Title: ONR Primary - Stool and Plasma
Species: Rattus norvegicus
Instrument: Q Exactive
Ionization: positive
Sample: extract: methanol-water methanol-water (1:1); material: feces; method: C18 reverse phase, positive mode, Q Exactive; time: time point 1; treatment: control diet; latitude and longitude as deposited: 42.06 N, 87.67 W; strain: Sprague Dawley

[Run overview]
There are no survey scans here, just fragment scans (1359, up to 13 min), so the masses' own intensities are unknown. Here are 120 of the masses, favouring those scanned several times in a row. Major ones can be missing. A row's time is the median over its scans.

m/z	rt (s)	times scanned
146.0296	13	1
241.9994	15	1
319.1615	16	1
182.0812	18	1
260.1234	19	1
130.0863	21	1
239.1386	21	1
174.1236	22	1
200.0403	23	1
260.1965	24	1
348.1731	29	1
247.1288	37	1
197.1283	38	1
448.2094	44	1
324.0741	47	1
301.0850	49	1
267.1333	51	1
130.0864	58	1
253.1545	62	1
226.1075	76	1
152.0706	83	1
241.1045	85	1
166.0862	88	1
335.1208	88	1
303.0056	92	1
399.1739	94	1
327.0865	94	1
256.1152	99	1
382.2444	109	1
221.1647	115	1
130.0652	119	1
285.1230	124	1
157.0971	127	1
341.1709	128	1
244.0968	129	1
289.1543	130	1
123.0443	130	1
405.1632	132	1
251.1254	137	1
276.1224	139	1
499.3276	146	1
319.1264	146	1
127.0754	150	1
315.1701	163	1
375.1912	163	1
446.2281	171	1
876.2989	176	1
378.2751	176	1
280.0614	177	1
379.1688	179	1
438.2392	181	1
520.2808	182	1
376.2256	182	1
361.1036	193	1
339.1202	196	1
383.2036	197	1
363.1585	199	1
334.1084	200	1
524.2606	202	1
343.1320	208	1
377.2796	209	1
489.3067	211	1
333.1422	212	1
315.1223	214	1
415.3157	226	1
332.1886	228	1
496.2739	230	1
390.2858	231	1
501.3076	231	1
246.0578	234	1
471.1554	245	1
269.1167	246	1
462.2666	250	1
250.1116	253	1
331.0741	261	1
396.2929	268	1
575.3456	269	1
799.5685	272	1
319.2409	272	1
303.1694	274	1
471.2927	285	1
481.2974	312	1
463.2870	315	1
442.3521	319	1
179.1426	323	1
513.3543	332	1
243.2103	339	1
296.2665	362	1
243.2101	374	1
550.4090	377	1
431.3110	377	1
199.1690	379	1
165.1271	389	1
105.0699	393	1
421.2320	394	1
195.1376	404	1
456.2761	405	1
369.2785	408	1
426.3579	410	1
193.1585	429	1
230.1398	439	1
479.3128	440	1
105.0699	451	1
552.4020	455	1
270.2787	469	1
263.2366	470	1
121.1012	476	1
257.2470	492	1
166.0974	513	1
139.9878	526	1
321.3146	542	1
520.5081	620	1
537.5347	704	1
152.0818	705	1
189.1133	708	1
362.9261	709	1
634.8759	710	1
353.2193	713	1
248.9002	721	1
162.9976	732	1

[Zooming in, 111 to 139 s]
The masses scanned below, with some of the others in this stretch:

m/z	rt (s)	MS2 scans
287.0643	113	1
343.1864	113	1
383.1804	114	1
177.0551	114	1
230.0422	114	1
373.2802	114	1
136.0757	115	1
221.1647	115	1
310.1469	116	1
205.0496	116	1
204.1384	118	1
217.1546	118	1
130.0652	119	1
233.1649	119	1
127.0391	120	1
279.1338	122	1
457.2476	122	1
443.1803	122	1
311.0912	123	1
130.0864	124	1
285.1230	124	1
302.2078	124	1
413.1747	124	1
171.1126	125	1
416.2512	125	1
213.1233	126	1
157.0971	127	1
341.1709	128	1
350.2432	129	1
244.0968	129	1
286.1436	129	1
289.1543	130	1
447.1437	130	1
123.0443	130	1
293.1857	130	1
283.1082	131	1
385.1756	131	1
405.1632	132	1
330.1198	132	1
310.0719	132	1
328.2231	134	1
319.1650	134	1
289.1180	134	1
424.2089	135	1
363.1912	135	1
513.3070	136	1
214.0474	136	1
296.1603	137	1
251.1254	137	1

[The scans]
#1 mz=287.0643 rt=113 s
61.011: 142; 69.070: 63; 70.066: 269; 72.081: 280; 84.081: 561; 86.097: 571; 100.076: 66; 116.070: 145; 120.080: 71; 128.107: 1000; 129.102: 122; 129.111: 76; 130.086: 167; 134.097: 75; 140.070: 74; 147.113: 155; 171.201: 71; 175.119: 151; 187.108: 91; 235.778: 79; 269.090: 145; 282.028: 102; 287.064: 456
Fragments with one fitting formula: 147.113 C6H15N2O2+, 130.086 C6H12NO2+, 129.102 C6H13N2O+, 120.080 C8H10N+, 116.070 C5H10NO2+, 100.076 C5H10NO+, 86.097 C5H12N+, 84.081 C5H10N+, 72.081 C4H10N+, 70.066 C4H8N+, 69.070 C5H9+. Commonly read as 86.097 (leucine or isoleucine immonium), 84.081 (lysine or pipecolate immonium), 70.066 (proline immonium), though other structures fit.

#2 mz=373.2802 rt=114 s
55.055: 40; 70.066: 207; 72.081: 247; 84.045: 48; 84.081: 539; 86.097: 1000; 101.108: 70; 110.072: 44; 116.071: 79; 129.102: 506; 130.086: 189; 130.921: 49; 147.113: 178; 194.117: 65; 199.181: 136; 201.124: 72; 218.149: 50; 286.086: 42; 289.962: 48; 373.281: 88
[M+H]+ of C18H36N4O4; a weak lead is Lys-Ile-Leu, CCC(C)C(NC(=O)C(N)CCCCN)C(=O)NC(CC(C)C)C(=O)O or something close to it. Likely class: Polypeptides.
Assigned peaks:
- m/z 55.055 C4H7+
- m/z 70.066 C4H8N+
- m/z 72.081 C4H10N+
- m/z 84.045 C4H6NO+
- m/z 84.081 C5H10N+
- m/z 86.097 C5H12N+
- m/z 101.108 C5H13N2+
- m/z 110.072 C5H8N3+
- m/z 116.071 C5H10NO2+
- m/z 129.102 C6H13N2O+
- m/z 130.086 C6H12NO2+
- m/z 147.113 C6H15N2O2+
- m/z 199.181 C11H23N2O+
- m/z 201.124 C9H17N2O3+
- m/z 373.281 precursor

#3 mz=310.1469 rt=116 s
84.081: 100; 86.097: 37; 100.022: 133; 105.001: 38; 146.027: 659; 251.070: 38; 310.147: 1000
Best formula C16H23NO3S as [M+H]+; not identified further.
Assigned peaks:
- m/z 84.081 C5H10N+
- m/z 86.097 C5H12N+
- m/z 100.022 C4H6NS+
- m/z 105.001 C3H5O2S+
- m/z 146.027 C5H8NO2S+
- m/z 310.147 precursor

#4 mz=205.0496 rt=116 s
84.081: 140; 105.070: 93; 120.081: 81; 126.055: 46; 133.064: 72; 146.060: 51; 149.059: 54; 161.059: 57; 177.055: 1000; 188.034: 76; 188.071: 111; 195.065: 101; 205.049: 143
Losses from the precursor: CO to 177.055.

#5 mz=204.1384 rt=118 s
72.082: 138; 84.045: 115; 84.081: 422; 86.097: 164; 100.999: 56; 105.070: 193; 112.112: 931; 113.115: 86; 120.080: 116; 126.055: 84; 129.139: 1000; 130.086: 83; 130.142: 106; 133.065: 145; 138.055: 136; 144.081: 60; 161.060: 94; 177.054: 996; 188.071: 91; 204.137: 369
Best ion formula, uncertain: C13H18NO+. Another ion of the same compound would help confirm this.

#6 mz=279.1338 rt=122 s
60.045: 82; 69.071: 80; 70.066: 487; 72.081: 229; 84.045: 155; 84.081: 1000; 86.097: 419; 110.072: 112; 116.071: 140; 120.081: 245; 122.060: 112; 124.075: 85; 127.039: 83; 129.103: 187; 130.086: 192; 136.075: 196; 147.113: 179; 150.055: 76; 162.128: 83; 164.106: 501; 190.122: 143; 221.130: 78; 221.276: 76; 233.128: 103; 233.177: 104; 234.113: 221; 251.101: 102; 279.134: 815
Best ion formula, uncertain: C14H19N2O4+. Another ion of the same compound would help confirm this.
Assigned peaks:
- m/z 60.045 C2H6NO+
- m/z 69.071 C5H9+
- m/z 70.066 C4H8N+
- m/z 72.081 C4H10N+
- m/z 84.045 C4H6NO+
- m/z 84.081 C5H10N+
- m/z 86.097 C5H12N+
- m/z 116.071 C5H10NO2+
- m/z 120.081 C8H10N+
- m/z 122.060 C7H8NO+
- m/z 124.075 C7H10NO+
- m/z 127.039 C6H7O3+
- m/z 129.103 C6H13N2O+
- m/z 130.086 C6H12NO2+
- m/z 136.075 C8H10NO+
- m/z 147.113 C6H15N2O2+
- m/z 150.055 C8H8NO2+
- m/z 162.128 C11H16N+
- m/z 190.122 C12H16NO+ (loss of C2H3NO3)
- m/z 221.130 C12H17N2O2+ (loss of C2H2O2)
- m/z 234.113 C13H16NO3+ (loss of CH3NO)
- m/z 279.134 precursor

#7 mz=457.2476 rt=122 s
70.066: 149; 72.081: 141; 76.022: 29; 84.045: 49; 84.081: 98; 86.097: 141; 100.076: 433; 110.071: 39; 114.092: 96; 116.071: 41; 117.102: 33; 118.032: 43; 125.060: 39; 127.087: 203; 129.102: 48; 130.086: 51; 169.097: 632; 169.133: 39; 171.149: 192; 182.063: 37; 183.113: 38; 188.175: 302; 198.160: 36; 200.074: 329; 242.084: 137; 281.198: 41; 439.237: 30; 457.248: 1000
Candidate ion formulas, none certain: C21H37N4O5S+, score 0.74. Top candidate: [M+H]+ of C21H36N4O5S. Assuming C21H37N4O5S+: fragment formulas: 439.237 C21H35N4O4S+, 281.198 C14H25N4O2+, 200.074 C9H14NO2S+, 198.160 C10H20N3O+, 188.175 C9H22N3O+, 183.113 C9H15N2O2+, 182.063 C9H12NOS+, 171.149 C9H19N2O+, 169.133 C9H17N2O+, 169.097 C8H13N2O2+, 130.086 C6H12NO2+, 129.102 C6H13N2O+, 127.087 C6H11N2O+, 125.060 C7H9O2+, 118.032 C4H8NOS+, 117.102 C5H13N2O+, 116.071 C5H10NO2+, 114.092 C6H12NO+, 110.071 C5H8N3+, 100.076 C5H10NO+, 86.097 C5H12N+, 84.081 C5H10N+, 84.045 C4H6NO+, 76.022 C2H6NS+, 72.081 C4H10N+, 70.066 C4H8N+.

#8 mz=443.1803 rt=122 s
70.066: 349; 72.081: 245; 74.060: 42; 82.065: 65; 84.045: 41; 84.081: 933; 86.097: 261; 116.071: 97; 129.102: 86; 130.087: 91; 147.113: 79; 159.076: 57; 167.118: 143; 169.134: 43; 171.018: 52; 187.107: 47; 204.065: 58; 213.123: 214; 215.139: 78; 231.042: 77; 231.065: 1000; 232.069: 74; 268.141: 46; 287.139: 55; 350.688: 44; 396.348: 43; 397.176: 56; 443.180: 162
C23H27N2O7+ fits the precursor's mass; [M+H]+ of C23H26N2O7. Structure not assigned.
Assigned peaks:
- m/z 70.066 C4H8N+
- m/z 72.081 C4H10N+
- m/z 74.060 C3H8NO+
- m/z 82.065 C5H8N+
- m/z 84.045 C4H6NO+
- m/z 84.081 C5H10N+
- m/z 86.097 C5H12N+
- m/z 116.071 C5H10NO2+
- m/z 129.102 C6H13N2O+
- m/z 130.087 C6H12NO2+
- m/z 147.113 C6H15N2O2+
- m/z 159.076 C6H11N2O3+
- m/z 167.118 C9H15N2O+
- m/z 169.134 C9H17N2O+
- m/z 204.065 C11H10NO3+
- m/z 213.123 C10H17N2O3+
- m/z 215.139 C10H19N2O3+
- m/z 231.065 C13H11O4+
- m/z 287.139 C16H19N2O3+
- m/z 397.176 C22H25N2O5+ (loss of CH2O2)
- m/z 443.180 precursor

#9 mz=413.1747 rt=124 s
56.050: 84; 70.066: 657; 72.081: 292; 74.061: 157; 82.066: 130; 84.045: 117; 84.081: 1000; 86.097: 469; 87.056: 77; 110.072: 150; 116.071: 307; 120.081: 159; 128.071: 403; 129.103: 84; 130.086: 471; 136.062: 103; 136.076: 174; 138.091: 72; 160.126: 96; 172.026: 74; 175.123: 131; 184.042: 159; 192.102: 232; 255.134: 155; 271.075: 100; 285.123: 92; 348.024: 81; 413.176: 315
Fragments with one fitting formula: 138.091 C8H12NO+, 136.076 C8H10NO+, 130.086 C6H12NO2+, 129.103 C6H13N2O+, 128.071 C6H10NO2+, 120.081 C8H10N+, 116.071 C5H10NO2+, 110.072 C5H8N3+, 87.056 C3H7N2O+, 86.097 C5H12N+, 84.081 C5H10N+, 84.045 C4H6NO+, 82.066 C5H8N+, 74.061 C3H8NO+, 72.081 C4H10N+, 70.066 C4H8N+. Commonly read as 136.076 (tyrosine immonium), 120.081 (phenylalanine immonium), 86.097 (leucine or isoleucine immonium), though other structures fit. Candidate ion formulas, none certain: C20H25N6O2S+, score 0.12.

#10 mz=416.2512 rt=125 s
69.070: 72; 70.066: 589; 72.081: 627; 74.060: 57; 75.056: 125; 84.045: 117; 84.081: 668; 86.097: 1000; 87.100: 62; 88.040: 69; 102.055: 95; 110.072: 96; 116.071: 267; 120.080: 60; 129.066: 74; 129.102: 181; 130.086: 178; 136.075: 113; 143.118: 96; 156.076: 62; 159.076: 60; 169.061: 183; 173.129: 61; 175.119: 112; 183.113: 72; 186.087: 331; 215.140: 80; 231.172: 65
Ion C18H34N5O6+, likely [M+H]+ of C18H33N5O6; structure open.
Assigned peaks:
- m/z 69.070 C5H9+
- m/z 70.066 C4H8N+
- m/z 72.081 C4H10N+
- m/z 74.060 C3H8NO+
- m/z 75.056 C2H7N2O+
- m/z 84.045 C4H6NO+
- m/z 84.081 C5H10N+
- m/z 86.097 C5H12N+
- m/z 88.040 C3H6NO2+
- m/z 102.055 C4H8NO2+
- m/z 110.072 C5H8N3+
- m/z 116.071 C5H10NO2+
- m/z 120.080 C8H10N+
- m/z 129.066 C5H9N2O2+
- m/z 129.102 C6H13N2O+
- m/z 130.086 C6H12NO2+
- m/z 136.075 C8H10NO+
- m/z 143.118 C7H15N2O+
- m/z 156.076 C6H10N3O2+
- m/z 169.061 C7H9N2O3+
- m/z 173.129 C8H17N2O2+
- m/z 175.119 C6H15N4O2+
- m/z 183.113 C9H15N2O2+
- m/z 186.087 C7H12N3O3+
- m/z 215.140 C10H19N2O3+

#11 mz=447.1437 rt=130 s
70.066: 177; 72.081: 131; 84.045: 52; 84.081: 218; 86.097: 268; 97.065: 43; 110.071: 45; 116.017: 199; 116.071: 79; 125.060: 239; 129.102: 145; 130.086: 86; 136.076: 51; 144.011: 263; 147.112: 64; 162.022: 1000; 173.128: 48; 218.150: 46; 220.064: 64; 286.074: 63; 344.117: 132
Fragments with one fitting formula: 147.112 C6H15N2O2+, 136.076 C8H10NO+, 130.086 C6H12NO2+, 129.102 C6H13N2O+, 125.060 C7H9O2+, 116.071 C5H10NO2+, 86.097 C5H12N+, 84.081 C5H10N+, 84.045 C4H6NO+, 72.081 C4H10N+, 70.066 C4H8N+. Commonly read as 86.097 (leucine or isoleucine immonium), 84.081 (lysine or pipecolate immonium), 70.066 (proline immonium), though other structures fit. Candidate ion formulas, none certain: C19H23N6O5S+, score 0.27.

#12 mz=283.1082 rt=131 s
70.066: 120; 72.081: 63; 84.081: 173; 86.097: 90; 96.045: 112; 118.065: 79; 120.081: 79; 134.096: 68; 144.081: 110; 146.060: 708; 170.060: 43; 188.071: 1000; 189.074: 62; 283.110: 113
Best ion formula, uncertain: C16H15N2O3+. This scan alone may not settle the call.
Candidates for C16H15N2O3 [M]+, with the chance of each:
- O=C(O)C(Cc1c[nH]c2ccccc12)[n+]1cccc(O)c1 (in silico): 18%
- not listed: 82%
Assigned peaks:
- m/z 70.066 C4H8N+
- m/z 96.045 C5H6NO+
- m/z 118.065 C8H8N+
- m/z 120.081 C8H10N+
- m/z 144.081 C10H10N+
- m/z 146.060 C9H8NO+
- m/z 170.060 C11H8NO+
- m/z 188.071 C11H10NO2+ (loss of C5H5NO)
- m/z 283.110 precursor

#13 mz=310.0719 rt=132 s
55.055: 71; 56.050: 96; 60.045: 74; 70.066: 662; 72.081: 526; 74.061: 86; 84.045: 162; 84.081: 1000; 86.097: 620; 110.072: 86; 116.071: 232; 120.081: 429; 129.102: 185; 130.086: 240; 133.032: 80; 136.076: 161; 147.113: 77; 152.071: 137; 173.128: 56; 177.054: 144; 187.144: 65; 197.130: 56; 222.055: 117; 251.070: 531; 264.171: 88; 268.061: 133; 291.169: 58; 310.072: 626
Losses from the precursor: C2H2O to 268.061. Fragments with one fitting formula: 152.071 C8H10NO2+, 147.113 C6H15N2O2+, 130.086 C6H12NO2+, 129.102 C6H13N2O+, 116.071 C5H10NO2+, 110.072 C5H8N3+, 86.097 C5H12N+, 84.081 C5H10N+, 84.045 C4H6NO+, 74.061 C3H8NO+, 72.081 C4H10N+, 70.066 C4H8N+. Commonly read as 86.097 (leucine or isoleucine immonium), 84.081 (lysine or pipecolate immonium), 84.045 (glutamate or glutamine fragment), though other structures fit. Candidate ion formulas, none certain: C14H13FNO6+, score 0.46.

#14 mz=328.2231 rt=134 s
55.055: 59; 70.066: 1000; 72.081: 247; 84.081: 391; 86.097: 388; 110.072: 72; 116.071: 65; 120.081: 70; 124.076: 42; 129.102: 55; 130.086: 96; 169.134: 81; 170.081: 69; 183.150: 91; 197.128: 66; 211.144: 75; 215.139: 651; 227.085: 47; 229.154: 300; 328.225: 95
Ion C16H30N3O4+, likely [M+H]+ of C16H29N3O4; structure open.
Candidates for C16H29N3O4 [M+H]+, with the chance of each:
- Ile-Pro-Val, CCC(C)C(N)C(=O)N1CCCC1C(=O)NC(C(=O)O)C(C)C: 28%
- Leu-Pro-Val, CC(C)CC(N)C(=O)N1CCCC1C(=O)NC(C(=O)O)C(C)C: 10%
- CCC(C)C(NC(=O)C1CCCN1C(=O)C(N)C(C)C)C(=O)O: 3%
- not listed: 59%
Assigned peaks:
- m/z 55.055 C4H7+
- m/z 70.066 C4H8N+
- m/z 72.081 C4H10N+
- m/z 84.081 C5H10N+
- m/z 86.097 C5H12N+
- m/z 110.072 C5H8N3+
- m/z 116.071 C5H10NO2+
- m/z 120.081 C8H10N+
- m/z 124.076 C7H10NO+
- m/z 129.102 C6H13N2O+
- m/z 130.086 C6H12NO2+
- m/z 169.134 C9H17N2O+
- m/z 170.081 C8H12NO3+
- m/z 183.150 C10H19N2O+
- m/z 197.128 C10H17N2O2+
- m/z 211.144 C11H19N2O2+
- m/z 215.139 C10H19N2O3+
- m/z 229.154 C11H21N2O3+ (loss of C5H9NO)
- m/z 328.225 precursor

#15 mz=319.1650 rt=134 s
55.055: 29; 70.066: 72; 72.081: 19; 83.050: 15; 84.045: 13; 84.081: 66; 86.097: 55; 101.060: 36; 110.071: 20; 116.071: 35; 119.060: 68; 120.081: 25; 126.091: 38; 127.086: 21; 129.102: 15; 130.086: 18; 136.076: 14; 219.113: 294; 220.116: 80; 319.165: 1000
Best ion formula, uncertain: C17H23N2O4+.
Candidates for C17H23N2O4 [M]+, with the chance of each:
- O=C(O)CCCCn1c[n+](CCCCC(=O)O)c2ccccc21 (in silico): 15%
- not listed: 85%
Assigned peaks:
- m/z 55.055 C4H7+
- m/z 70.066 C4H8N+
- m/z 72.081 C4H10N+
- m/z 83.050 C5H7O+
- m/z 84.045 C4H6NO+
- m/z 84.081 C5H10N+
- m/z 86.097 C5H12N+
- m/z 101.060 C5H9O2+
- m/z 116.071 C5H10NO2+
- m/z 119.060 C7H7N2+
- m/z 120.081 C8H10N+
- m/z 126.091 C7H12NO+
- m/z 127.086 C6H11N2O+
- m/z 129.102 C6H13N2O+
- m/z 130.086 C6H12NO2+
- m/z 136.076 C8H10NO+
- m/z 219.113 C12H15N2O2+
- m/z 319.165 precursor

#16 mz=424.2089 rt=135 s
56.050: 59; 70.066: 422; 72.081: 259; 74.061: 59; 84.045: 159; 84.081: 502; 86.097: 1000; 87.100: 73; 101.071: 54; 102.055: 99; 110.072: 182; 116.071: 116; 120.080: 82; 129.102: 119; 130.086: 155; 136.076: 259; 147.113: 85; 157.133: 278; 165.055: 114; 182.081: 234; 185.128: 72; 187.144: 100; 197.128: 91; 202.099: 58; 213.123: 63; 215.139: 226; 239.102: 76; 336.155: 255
[M+H]+ of C20H29N3O7; a weak lead is Glu-Leu-Tyr, CC(C)CC(NC(=O)C(N)CCC(=O)O)C(=O)NC(Cc1ccc(O)cc1)C(=O)O or something close to it.
Candidates for C20H29N3O7 [M+H]+, with the chance of each:
- Glu-Leu-Tyr, CC(C)CC(NC(=O)C(N)CCC(=O)O)C(=O)NC(Cc1ccc(O)cc1)C(=O)O: 7%
- Leu-Glu-Tyr, CC(C)CC(N)C(=O)NC(CCC(=O)O)C(=O)NC(Cc1ccc(O)cc1)C(=O)O: 5%
- Glu-Ile-Tyr, CCC(C)C(NC(=O)C(N)CCC(=O)O)C(=O)NC(Cc1ccc(O)cc1)C(=O)O: 4%
- Ile-Glu-Tyr, CCC(C)C(N)C(=O)NC(CCC(=O)O)C(=O)NC(Cc1ccc(O)cc1)C(=O)O: 3%
- not listed: 81%
Assigned peaks:
- m/z 56.050 C3H6N+
- m/z 70.066 C4H8N+
- m/z 72.081 C4H10N+
- m/z 74.061 C3H8NO+
- m/z 84.045 C4H6NO+
- m/z 84.081 C5H10N+
- m/z 86.097 C5H12N+
- m/z 101.071 C4H9N2O+
- m/z 102.055 C4H8NO2+
- m/z 110.072 C5H8N3+
- m/z 116.071 C5H10NO2+
- m/z 120.080 C8H10N+
- m/z 129.102 C6H13N2O+
- m/z 130.086 C6H12NO2+
- m/z 136.076 C8H10NO+
- m/z 147.113 C6H15N2O2+
- m/z 157.133 C8H17N2O+
- m/z 165.055 C9H9O3+
- m/z 182.081 C9H12NO3+
- m/z 185.128 C9H17N2O2+
- m/z 187.144 C9H19N2O2+
- m/z 197.128 C10H17N2O2+
- m/z 202.099 C11H12N3O+
- m/z 213.123 C10H17N2O3+
- m/z 215.139 C10H19N2O3+
- m/z 336.155 C16H22N3O5+ (loss of C4H8O2)

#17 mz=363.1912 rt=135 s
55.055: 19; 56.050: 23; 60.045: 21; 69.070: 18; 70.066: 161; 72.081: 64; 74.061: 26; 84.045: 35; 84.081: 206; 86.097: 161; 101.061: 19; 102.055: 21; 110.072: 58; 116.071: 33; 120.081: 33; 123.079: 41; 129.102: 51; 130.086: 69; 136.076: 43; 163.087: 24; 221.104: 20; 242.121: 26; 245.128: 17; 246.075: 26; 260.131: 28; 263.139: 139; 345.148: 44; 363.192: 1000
Fragments with one fitting formula: 136.076 C8H10NO+, 130.086 C6H12NO2+, 129.102 C6H13N2O+, 120.081 C8H10N+, 116.071 C5H10NO2+, 110.072 C5H8N3+, 102.055 C4H8NO2+, 86.097 C5H12N+, 84.081 C5H10N+, 84.045 C4H6NO+, 74.061 C3H8NO+, 72.081 C4H10N+, 70.066 C4H8N+, 69.070 C5H9+, 56.050 C3H6N+, 55.055 C4H7+. Commonly read as 136.076 (tyrosine immonium), 120.081 (phenylalanine immonium), 110.072 (histidine immonium), though other structures fit. Candidate ion formulas, none certain: C19H27N2O5+, score 0.45.

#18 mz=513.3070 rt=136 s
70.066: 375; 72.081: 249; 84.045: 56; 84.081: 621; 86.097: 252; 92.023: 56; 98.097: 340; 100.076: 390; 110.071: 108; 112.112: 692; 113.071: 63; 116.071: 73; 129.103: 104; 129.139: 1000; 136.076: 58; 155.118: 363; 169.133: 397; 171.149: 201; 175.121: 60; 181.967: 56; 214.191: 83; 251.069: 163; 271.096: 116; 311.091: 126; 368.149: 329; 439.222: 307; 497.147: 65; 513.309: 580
Fragments with one fitting formula: 171.149 C9H19N2O+, 155.118 C8H15N2O+, 136.076 C8H10NO+, 129.139 C7H17N2+, 129.103 C6H13N2O+, 116.071 C5H10NO2+, 113.071 C5H9N2O+, 112.112 C7H14N+, 110.071 C5H8N3+, 100.076 C5H10NO+, 98.097 C6H12N+, 86.097 C5H12N+, 84.081 C5H10N+, 84.045 C4H6NO+, 72.081 C4H10N+, 70.066 C4H8N+. Commonly read as 86.097 (leucine or isoleucine immonium), 84.081 (lysine or pipecolate immonium), 70.066 (proline immonium), though other structures fit.

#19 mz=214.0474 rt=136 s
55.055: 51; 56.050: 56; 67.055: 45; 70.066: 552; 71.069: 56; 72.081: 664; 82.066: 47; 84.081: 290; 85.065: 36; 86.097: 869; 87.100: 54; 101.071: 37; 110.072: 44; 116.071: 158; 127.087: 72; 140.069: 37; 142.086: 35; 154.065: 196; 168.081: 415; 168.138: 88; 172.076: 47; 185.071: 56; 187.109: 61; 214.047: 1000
Best ion formula, uncertain: C10H9NNaO3+. Another ion of the same compound would help confirm this. Much of the strong signal is not assigned to this ion.

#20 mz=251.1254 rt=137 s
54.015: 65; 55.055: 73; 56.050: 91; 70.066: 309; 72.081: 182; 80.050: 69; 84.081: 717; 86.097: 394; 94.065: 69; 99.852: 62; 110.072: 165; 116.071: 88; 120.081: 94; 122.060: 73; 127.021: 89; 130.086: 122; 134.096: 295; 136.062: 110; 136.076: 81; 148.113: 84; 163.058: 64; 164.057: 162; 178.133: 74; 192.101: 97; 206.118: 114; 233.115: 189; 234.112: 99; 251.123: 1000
Losses from the precursor: H2O to 233.115. Fragments with one fitting formula: 164.057 C6H6N5O+, 134.096 C9H12N+, 130.086 C6H12NO2+, 120.081 C8H10N+, 116.071 C5H10NO2+, 110.072 C5H8N3+, 94.065 C6H8N+, 86.097 C5H12N+, 84.081 C5H10N+, 80.050 C5H6N+, 72.081 C4H10N+, 70.066 C4H8N+, 56.050 C3H6N+. Commonly read as 110.072 (histidine immonium), 86.097 (leucine or isoleucine immonium), 84.081 (lysine or pipecolate immonium), though other structures fit.

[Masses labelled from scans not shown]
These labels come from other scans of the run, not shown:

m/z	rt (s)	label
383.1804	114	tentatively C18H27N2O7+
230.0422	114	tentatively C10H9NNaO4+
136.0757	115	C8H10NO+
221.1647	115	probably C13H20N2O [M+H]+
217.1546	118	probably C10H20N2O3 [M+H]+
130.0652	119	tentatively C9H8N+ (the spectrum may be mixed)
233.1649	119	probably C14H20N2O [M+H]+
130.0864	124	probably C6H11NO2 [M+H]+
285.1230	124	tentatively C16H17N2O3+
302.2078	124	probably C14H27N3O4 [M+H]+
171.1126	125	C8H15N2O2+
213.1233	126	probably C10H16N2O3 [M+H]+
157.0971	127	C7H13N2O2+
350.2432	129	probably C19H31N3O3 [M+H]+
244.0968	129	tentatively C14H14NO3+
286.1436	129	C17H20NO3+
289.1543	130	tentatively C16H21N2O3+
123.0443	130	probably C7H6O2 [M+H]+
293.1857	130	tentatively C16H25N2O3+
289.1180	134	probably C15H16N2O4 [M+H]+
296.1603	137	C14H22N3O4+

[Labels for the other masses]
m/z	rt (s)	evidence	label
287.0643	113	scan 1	not assigned
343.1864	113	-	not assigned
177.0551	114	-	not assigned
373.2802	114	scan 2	tentatively Lys-Ile-Leu or an isomer, C18H36N4O4 [M+H]+
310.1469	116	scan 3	probably C16H23NO3S [M+H]+
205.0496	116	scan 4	not assigned
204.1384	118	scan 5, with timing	probably [M+H-NH3]+ of the molecule that gives 221.1647 (C13H20N2O)
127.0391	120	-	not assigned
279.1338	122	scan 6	tentatively C14H19N2O4+
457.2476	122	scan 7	not assigned
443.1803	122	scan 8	probably C23H26N2O7 [M+H]+
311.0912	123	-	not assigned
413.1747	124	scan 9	not assigned
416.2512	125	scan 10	probably C18H33N5O6 [M+H]+
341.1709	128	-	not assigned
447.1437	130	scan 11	not assigned
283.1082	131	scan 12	tentatively C16H15N2O3+
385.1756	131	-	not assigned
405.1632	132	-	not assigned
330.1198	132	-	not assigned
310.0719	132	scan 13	not assigned
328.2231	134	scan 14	probably C16H29N3O4 [M+H]+
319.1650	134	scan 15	tentatively C17H23N2O4+
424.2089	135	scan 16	tentatively Glu-Leu-Tyr or an isomer, C20H29N3O7 [M+H]+
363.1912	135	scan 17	not assigned
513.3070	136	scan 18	not assigned
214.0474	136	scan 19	tentatively C10H9NNaO3+ (the spectrum may be mixed)
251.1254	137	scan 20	not assigned

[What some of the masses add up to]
- At 115 s, 2 masses probably come from one molecule, C13H20N2O: 221.1647 [M+H]+ and 204.1384 [M+H-NH3]+.